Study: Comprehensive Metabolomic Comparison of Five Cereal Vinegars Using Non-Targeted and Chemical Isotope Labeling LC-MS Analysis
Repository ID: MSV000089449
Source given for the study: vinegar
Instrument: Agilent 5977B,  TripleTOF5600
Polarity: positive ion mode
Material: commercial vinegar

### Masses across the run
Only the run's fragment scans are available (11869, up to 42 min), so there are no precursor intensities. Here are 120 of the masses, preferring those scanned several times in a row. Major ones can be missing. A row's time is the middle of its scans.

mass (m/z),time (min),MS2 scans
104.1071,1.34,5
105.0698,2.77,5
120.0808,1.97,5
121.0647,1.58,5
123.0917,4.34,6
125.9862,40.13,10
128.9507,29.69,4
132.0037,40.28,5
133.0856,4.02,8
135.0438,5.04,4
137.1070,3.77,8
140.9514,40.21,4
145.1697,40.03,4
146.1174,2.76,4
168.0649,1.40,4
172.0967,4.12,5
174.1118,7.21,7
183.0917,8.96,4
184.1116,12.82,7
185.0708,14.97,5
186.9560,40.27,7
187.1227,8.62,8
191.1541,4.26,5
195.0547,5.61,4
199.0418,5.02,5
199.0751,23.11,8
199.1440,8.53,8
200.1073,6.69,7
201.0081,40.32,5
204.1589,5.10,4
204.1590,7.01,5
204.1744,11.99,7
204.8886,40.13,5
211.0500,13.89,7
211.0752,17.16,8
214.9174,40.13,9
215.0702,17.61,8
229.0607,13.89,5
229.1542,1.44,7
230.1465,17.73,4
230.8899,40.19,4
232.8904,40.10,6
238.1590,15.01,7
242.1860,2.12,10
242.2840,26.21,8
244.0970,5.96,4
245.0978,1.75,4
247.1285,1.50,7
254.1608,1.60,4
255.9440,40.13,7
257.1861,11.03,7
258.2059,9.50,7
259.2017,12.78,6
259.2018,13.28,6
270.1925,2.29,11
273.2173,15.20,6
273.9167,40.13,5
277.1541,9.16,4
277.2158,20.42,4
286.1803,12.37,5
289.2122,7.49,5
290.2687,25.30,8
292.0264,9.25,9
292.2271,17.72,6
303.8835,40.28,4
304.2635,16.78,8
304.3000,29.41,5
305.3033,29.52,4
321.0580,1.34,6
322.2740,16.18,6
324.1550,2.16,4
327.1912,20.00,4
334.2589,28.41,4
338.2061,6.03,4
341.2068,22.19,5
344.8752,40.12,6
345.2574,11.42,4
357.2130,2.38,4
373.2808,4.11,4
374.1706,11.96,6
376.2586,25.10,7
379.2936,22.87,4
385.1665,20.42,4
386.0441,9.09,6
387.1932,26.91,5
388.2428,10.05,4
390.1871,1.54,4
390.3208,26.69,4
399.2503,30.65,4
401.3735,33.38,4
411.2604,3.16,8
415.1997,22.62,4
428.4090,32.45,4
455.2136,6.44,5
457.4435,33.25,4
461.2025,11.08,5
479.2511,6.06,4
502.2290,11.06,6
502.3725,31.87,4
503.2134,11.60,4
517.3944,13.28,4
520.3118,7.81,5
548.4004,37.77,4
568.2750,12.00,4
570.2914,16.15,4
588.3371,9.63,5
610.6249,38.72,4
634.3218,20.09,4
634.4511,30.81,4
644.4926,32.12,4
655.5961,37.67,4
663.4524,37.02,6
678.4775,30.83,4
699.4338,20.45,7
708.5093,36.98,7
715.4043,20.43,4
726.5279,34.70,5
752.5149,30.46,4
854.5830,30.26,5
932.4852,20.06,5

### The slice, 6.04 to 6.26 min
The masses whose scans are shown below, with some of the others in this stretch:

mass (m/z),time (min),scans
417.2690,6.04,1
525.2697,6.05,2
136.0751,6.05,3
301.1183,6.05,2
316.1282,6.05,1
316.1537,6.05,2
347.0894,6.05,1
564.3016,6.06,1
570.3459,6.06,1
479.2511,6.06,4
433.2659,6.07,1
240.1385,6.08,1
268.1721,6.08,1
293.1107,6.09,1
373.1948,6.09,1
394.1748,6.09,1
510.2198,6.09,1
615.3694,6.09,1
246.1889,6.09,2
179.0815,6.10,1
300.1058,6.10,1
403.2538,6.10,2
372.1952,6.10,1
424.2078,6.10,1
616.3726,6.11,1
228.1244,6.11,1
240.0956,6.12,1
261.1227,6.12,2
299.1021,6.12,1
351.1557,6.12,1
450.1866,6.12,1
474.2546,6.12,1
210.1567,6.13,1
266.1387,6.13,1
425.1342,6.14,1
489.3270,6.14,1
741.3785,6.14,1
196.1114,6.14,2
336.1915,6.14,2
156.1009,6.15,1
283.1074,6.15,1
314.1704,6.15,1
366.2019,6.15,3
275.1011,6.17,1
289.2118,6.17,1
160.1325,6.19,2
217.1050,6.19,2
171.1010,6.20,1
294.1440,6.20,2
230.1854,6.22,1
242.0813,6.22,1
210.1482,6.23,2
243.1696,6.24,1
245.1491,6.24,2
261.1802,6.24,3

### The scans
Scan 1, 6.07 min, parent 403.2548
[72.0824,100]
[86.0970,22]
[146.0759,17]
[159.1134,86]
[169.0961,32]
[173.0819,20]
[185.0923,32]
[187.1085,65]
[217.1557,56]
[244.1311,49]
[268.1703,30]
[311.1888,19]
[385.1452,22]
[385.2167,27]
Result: By mass alone: 86.0970 C5H12N+. Often a marker: 86.0970 (leucine or isoleucine immonium); isomers are possible.

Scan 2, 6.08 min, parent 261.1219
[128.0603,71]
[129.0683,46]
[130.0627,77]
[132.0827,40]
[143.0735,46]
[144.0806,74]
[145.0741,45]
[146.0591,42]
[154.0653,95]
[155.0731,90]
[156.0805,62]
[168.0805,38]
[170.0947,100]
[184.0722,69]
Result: Formula candidates: C14H17N2O3+ 0.76. Top candidate: [M+H]+ of C14H16N2O3. If C14H17N2O3+: peaks explained: 168.0805 C12H10N+, 156.0805 C11H10N+, 154.0653 C11H8N+, 146.0591 C9H8NO+, 144.0806 C10H10N+. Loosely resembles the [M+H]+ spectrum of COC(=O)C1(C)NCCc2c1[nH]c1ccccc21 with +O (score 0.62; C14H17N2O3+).

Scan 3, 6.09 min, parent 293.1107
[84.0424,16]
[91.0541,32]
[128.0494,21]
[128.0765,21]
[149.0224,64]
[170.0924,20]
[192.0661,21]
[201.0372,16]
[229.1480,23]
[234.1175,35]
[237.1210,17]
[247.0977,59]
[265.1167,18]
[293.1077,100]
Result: Losses from the precursor: CO to 265.1167. By mass alone: 128.0494 C9H6N+, 91.0541 C7H7+. Often a marker: 91.0541 (benzyl or tropylium); isomers are possible.

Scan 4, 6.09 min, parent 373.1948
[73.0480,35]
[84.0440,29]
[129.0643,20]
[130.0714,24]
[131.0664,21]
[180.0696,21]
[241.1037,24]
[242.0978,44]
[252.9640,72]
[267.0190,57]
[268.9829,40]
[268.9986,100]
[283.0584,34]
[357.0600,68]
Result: By mass alone: 84.0440 C4H6NO+. Often a marker: 84.0440 (glutamate or glutamine fragment); isomers are possible.

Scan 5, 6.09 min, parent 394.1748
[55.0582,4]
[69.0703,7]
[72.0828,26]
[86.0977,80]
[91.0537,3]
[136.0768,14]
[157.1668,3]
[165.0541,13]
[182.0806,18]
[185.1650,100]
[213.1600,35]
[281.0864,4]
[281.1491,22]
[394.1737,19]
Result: Formula candidates: C22H24N3O4+ 0.80. Top candidate: [M+H]+ of C22H23N3O4. If C22H24N3O4+: fragments: 182.0806 C9H12NO3+, 165.0541 C9H9O3+, 136.0768 C8H10NO+, 86.0977 C5H12N+, 69.0703 C5H9+.

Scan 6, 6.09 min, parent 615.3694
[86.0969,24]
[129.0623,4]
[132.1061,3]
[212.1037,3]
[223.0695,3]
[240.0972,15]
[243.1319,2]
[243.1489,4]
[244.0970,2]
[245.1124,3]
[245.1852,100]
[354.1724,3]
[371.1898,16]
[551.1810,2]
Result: Likely formula C28H50N6O9 ([M+H]+, ion C28H51N6O9+). Estimated probability 0.73.
Candidates for C28H50N6O9 [M+H]+, with the chance of each: CC(C)CC(N)C(=O)NC(CCC(=O)O)C(=O)NC(CCC(N)=O)C(=O)NC(CC(C)C)C(=O)NC(CC(C)C)C(=O)O 0.39 | other 0.61
Annotated peaks: 86.0969: C5H12N+ | 240.0972: C10H14N3O4+ | 243.1489: C15H19N2O+ | 245.1852: C12H25N2O3+

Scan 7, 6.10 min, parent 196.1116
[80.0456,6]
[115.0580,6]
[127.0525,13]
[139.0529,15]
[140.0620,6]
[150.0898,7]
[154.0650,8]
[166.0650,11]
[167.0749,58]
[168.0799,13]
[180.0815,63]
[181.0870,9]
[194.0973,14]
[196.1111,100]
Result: Ion formula probably C14H14N+. The call may need more than this one scan.

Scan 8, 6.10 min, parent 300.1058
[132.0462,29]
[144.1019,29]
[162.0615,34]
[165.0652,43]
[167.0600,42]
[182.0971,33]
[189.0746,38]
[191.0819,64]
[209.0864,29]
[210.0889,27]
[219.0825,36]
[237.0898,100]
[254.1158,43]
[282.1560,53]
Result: Ion formula probably C16H15N2O4+. What was isolated is the M+1 isotope of that ion.

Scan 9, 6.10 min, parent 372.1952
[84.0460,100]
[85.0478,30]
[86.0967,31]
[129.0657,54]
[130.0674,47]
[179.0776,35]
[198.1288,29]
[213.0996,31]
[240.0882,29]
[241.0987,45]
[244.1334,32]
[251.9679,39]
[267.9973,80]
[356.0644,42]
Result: Ion formula C16H27N4O6+; adduct and structure open. What was isolated is the M+1 isotope of that ion.

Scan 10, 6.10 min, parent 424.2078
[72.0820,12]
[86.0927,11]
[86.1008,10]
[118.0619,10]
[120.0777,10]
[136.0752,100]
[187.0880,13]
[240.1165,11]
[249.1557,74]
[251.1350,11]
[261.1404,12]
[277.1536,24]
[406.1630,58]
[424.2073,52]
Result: Likely formula C20H29N3O7 ([M+H]+, ion C20H30N3O7+). Estimated probability 0.82.
Candidates for C20H29N3O7 [M+H]+, with the chance of each: Tyr-Leu-Glu, CC(C)CC(NC(=O)C(N)Cc1ccc(O)cc1)C(=O)NC(CCC(=O)O)C(=O)O 0.14 | Tyr-Ile-Glu, CCC(C)C(NC(=O)C(N)Cc1ccc(O)cc1)C(=O)NC(CCC(=O)O)C(=O)O 0.10 | Leu-Tyr-Glu, CC(C)CC(N)C(=O)NC(Cc1ccc(O)cc1)C(=O)NC(CCC(=O)O)C(=O)O 0.07 | CCCCC(N)C(=O)NC(Cc1ccc(O)cc1)C(=O)NC(CCC(=O)O)C(=O)O 0.05 | Ile-Tyr-Glu, CCC(C)C(N)C(=O)NC(Cc1ccc(O)cc1)C(=O)NC(CCC(=O)O)C(=O)O 0.04 | other 0.60
Annotated peaks: 72.0820: C4H10N+ | 118.0619: C3H8N3O2+ | 120.0777: C3H10N3O2+ | 136.0752: C8H10NO+ | 187.0880: C11H11N2O+ | 261.1404: C18H17N2+ | 277.1536: C15H21N2O3+ (C5H9NO4 lost) | 424.2073: C20H30N3O7+ precursor

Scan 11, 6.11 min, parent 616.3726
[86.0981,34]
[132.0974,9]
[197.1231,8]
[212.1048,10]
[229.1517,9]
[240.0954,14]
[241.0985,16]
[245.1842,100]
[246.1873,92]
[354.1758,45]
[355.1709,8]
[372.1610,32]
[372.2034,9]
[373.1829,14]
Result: Likely formula C28H50N6O9 ([M+H]+, ion C28H51N6O9+). What was isolated is the M+1 isotope of that ion. Estimated probability 0.70.

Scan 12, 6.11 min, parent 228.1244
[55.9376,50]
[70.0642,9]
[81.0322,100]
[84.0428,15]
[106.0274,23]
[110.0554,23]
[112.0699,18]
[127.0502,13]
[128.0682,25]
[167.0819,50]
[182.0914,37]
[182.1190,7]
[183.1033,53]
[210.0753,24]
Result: Losses from the precursor: CH3NO to 183.1033. By mass alone: 70.0642 C4H8N+.

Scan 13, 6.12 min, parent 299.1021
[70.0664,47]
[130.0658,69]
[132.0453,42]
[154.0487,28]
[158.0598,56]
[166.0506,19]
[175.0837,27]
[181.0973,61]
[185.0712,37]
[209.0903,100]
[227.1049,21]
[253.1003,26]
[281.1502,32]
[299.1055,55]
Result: Ion formula probably C16H15N2O4+. Estimated probability 0.82.
Annotated peaks: 70.0664: C4H8N+ | 130.0658: C9H8N+ (C7H7NO4 lost) | 132.0453: C8H6NO+ (C8H9NO3 lost) | 154.0487: C7H8NO3+ (C9H7NO lost) | 158.0598: C10H8NO+ (C6H7NO3 lost) | 166.0506: C8H8NO3+ (C8H7NO lost) | 185.0712: C11H9N2O+ (C5H6O3 lost) | 299.1055: C16H15N2O4+ precursor

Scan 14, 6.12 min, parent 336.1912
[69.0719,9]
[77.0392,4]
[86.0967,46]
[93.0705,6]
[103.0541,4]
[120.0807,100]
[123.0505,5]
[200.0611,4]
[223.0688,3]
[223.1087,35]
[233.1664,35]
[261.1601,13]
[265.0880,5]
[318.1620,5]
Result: Likely formula C17H25N3O4 ([M+H]+, ion C17H26N3O4+). Estimated probability 0.97.
Candidates for C17H25N3O4 [M+H]+, with the chance of each: Ile-Phe-Gly, CCC(C)C(N)C(=O)NC(Cc1ccccc1)C(=O)NCC(=O)O 0.48 | other 0.52
Annotated peaks: 86.0967: C5H12N+ | 93.0705: C7H9+ | 103.0541: C8H7+ | 120.0807: C8H10N+ | 223.1087: C11H15N2O3+ (C6H11NO lost) | 233.1664: C14H21N2O+ (C3H5NO3 lost) | 261.1601: C15H21N2O2+ (C2H5NO2 lost)

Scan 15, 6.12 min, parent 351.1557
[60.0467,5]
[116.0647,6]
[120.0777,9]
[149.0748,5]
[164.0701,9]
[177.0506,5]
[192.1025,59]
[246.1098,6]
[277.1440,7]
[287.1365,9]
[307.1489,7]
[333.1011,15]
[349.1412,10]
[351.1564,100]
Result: Unknown.

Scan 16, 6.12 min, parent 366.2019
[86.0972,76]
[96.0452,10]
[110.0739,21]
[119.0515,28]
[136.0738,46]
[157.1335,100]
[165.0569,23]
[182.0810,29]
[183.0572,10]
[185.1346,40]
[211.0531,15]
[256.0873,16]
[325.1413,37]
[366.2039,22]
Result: By mass alone: 96.0452 C5H6NO+, 86.0972 C5H12N+. Often a marker: 86.0972 (leucine or isoleucine immonium); isomers are possible.

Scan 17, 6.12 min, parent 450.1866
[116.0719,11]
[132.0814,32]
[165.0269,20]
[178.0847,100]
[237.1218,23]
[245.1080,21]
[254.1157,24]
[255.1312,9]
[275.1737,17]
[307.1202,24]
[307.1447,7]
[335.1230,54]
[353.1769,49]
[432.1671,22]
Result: By mass alone: 132.0814 C9H10N+, 116.0719 C5H10NO2+.

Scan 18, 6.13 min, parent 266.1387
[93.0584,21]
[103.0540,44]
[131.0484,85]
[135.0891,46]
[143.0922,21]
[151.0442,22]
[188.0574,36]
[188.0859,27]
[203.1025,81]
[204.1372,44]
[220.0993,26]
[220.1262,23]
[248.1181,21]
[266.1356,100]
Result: By mass alone: 143.0922 C5H11N4O+, 103.0540 C8H7+.

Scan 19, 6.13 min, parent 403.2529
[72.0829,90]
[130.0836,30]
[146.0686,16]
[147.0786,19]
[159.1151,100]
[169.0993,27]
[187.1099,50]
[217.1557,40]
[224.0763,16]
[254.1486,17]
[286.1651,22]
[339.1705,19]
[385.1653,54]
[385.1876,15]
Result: Not annotated.

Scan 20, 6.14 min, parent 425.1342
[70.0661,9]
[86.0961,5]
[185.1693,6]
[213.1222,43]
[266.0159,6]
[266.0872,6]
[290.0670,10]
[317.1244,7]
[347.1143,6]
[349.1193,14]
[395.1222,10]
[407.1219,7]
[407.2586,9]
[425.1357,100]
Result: By mass alone: 86.0961 C5H12N+, 70.0661 C4H8N+. Often a marker: 70.0661 (proline immonium); isomers are possible. Formula candidates: C19H22FN2O8+ 0.19; C20H23F2N2O4S+ 0.09.

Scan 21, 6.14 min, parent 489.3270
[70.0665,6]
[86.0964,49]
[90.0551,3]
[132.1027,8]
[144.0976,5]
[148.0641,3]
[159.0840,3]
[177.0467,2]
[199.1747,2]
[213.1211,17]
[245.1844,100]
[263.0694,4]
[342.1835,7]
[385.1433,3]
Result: By mass alone: 132.1027 C6H14NO2+, 86.0964 C5H12N+, 70.0665 C4H8N+. Often a marker: 86.0964 (leucine or isoleucine immonium); isomers are possible.

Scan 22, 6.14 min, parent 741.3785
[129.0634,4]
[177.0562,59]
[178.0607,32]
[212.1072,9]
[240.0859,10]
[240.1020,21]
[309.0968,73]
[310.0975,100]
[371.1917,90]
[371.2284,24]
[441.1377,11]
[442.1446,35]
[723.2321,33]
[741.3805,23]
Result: Possibly a dimer of the ion at 371.1917.

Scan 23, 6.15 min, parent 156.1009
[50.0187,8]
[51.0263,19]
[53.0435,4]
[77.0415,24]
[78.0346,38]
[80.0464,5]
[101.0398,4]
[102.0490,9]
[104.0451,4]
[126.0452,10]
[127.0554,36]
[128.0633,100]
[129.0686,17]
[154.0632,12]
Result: No confident match or formula.

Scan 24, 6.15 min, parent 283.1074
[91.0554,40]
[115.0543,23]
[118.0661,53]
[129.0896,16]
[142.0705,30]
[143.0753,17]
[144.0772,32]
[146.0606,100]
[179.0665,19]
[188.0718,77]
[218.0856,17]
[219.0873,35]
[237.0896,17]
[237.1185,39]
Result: By mass alone: 118.0661 C8H8N+, 115.0543 C9H7+, 91.0554 C7H7+. Often a marker: 91.0554 (benzyl or tropylium); isomers are possible.

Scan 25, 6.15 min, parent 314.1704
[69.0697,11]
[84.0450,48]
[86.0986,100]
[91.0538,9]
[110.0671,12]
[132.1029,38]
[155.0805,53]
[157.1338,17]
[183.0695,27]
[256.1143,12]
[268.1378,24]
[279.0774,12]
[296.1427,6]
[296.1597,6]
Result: Ion formula probably C14H24N3O5+.

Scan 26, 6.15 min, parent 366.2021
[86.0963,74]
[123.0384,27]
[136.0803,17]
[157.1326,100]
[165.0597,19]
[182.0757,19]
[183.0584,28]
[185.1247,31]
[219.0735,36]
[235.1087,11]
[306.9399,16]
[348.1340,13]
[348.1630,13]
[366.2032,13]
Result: By mass alone: 86.0963 C5H12N+. Often a marker: 86.0963 (leucine or isoleucine immonium); isomers are possible.

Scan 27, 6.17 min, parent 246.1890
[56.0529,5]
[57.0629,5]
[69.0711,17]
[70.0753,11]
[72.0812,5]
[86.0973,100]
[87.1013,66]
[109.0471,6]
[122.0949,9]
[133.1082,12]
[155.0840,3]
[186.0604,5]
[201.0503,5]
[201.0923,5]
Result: By mass alone: 86.0973 C5H12N+, 72.0812 C4H10N+, 69.0711 C5H9+. Often a marker: 86.0973 (leucine or isoleucine immonium); isomers are possible.

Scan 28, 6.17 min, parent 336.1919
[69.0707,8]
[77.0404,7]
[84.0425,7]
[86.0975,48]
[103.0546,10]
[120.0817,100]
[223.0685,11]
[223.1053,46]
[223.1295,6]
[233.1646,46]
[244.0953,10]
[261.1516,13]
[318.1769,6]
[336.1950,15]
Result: Ion formula probably C17H26N3O4+. The call may need more than this one scan. Estimated probability 0.57.
Annotated peaks: 69.0707: C5H9+ | 86.0975: C5H12N+ | 103.0546: C8H7+ | 120.0817: C8H10N+ | 233.1646: C14H21N2O+ (C3H5NO3 lost) | 244.0953: C14H14NO3+ | 336.1950: C17H26N3O4+ precursor

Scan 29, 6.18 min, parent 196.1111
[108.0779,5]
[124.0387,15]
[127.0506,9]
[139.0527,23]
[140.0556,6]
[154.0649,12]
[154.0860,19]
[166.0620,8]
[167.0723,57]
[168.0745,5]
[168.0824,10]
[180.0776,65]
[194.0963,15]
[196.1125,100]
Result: Ion formula probably C14H14N+. The call may need more than this one scan.

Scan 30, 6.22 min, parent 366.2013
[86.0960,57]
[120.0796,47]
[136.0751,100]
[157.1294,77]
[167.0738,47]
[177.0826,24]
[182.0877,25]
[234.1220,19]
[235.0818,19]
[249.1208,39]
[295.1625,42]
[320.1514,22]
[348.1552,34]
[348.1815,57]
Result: By mass alone: 86.0960 C5H12N+. Often a marker: 86.0960 (leucine or isoleucine immonium); isomers are possible.

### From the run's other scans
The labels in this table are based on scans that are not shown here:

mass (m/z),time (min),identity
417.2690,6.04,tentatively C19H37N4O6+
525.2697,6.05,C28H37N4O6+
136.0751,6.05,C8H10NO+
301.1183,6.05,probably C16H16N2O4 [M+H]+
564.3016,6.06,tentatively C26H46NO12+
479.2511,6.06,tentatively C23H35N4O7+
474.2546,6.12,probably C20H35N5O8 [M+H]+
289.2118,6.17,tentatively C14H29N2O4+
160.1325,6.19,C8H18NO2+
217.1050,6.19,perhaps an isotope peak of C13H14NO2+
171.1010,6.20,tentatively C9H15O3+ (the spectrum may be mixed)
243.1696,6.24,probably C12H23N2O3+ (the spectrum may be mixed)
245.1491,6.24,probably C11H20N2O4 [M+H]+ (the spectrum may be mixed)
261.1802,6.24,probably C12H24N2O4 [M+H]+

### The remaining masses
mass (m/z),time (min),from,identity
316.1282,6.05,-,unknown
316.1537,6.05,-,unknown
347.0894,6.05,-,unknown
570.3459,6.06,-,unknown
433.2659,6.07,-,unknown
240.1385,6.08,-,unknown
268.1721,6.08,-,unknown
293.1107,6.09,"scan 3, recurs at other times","unknown (perhaps background, or a peak's tail)"
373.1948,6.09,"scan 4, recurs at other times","unknown (perhaps background, or a peak's tail)"
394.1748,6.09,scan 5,unknown
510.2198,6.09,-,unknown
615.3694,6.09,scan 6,probably C28H50N6O9 [M+H]+
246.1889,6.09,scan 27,unknown
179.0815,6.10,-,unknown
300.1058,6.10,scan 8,perhaps an isotope peak of C16H15N2O4+
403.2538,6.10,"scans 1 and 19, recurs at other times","unknown (perhaps background, or a peak's tail)"
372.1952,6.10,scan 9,perhaps an isotope peak of C16H27N4O6+
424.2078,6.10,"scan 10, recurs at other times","probably C20H29N3O7 [M+H]+ (perhaps background, or a peak's tail)"
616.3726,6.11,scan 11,perhaps an isotope peak of C28H51N6O9+
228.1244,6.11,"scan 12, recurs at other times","unknown (perhaps background, or a peak's tail)"
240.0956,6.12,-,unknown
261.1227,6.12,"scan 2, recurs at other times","unknown (perhaps background, or a peak's tail)"
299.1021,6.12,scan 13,tentatively C16H15N2O4+
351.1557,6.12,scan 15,unknown
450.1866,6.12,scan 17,unknown
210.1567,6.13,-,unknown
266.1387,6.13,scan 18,unknown
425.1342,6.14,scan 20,unknown
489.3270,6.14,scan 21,unknown
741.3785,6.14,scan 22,unknown
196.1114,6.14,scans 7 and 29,tentatively C14H14N+
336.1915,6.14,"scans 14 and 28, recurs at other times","probably C17H25N3O4 [M+H]+ (perhaps background, or a peak's tail)"
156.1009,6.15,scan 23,unknown
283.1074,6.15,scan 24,unknown
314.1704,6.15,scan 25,tentatively C14H24N3O5+
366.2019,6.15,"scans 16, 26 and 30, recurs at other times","unknown (perhaps background, or a peak's tail)"
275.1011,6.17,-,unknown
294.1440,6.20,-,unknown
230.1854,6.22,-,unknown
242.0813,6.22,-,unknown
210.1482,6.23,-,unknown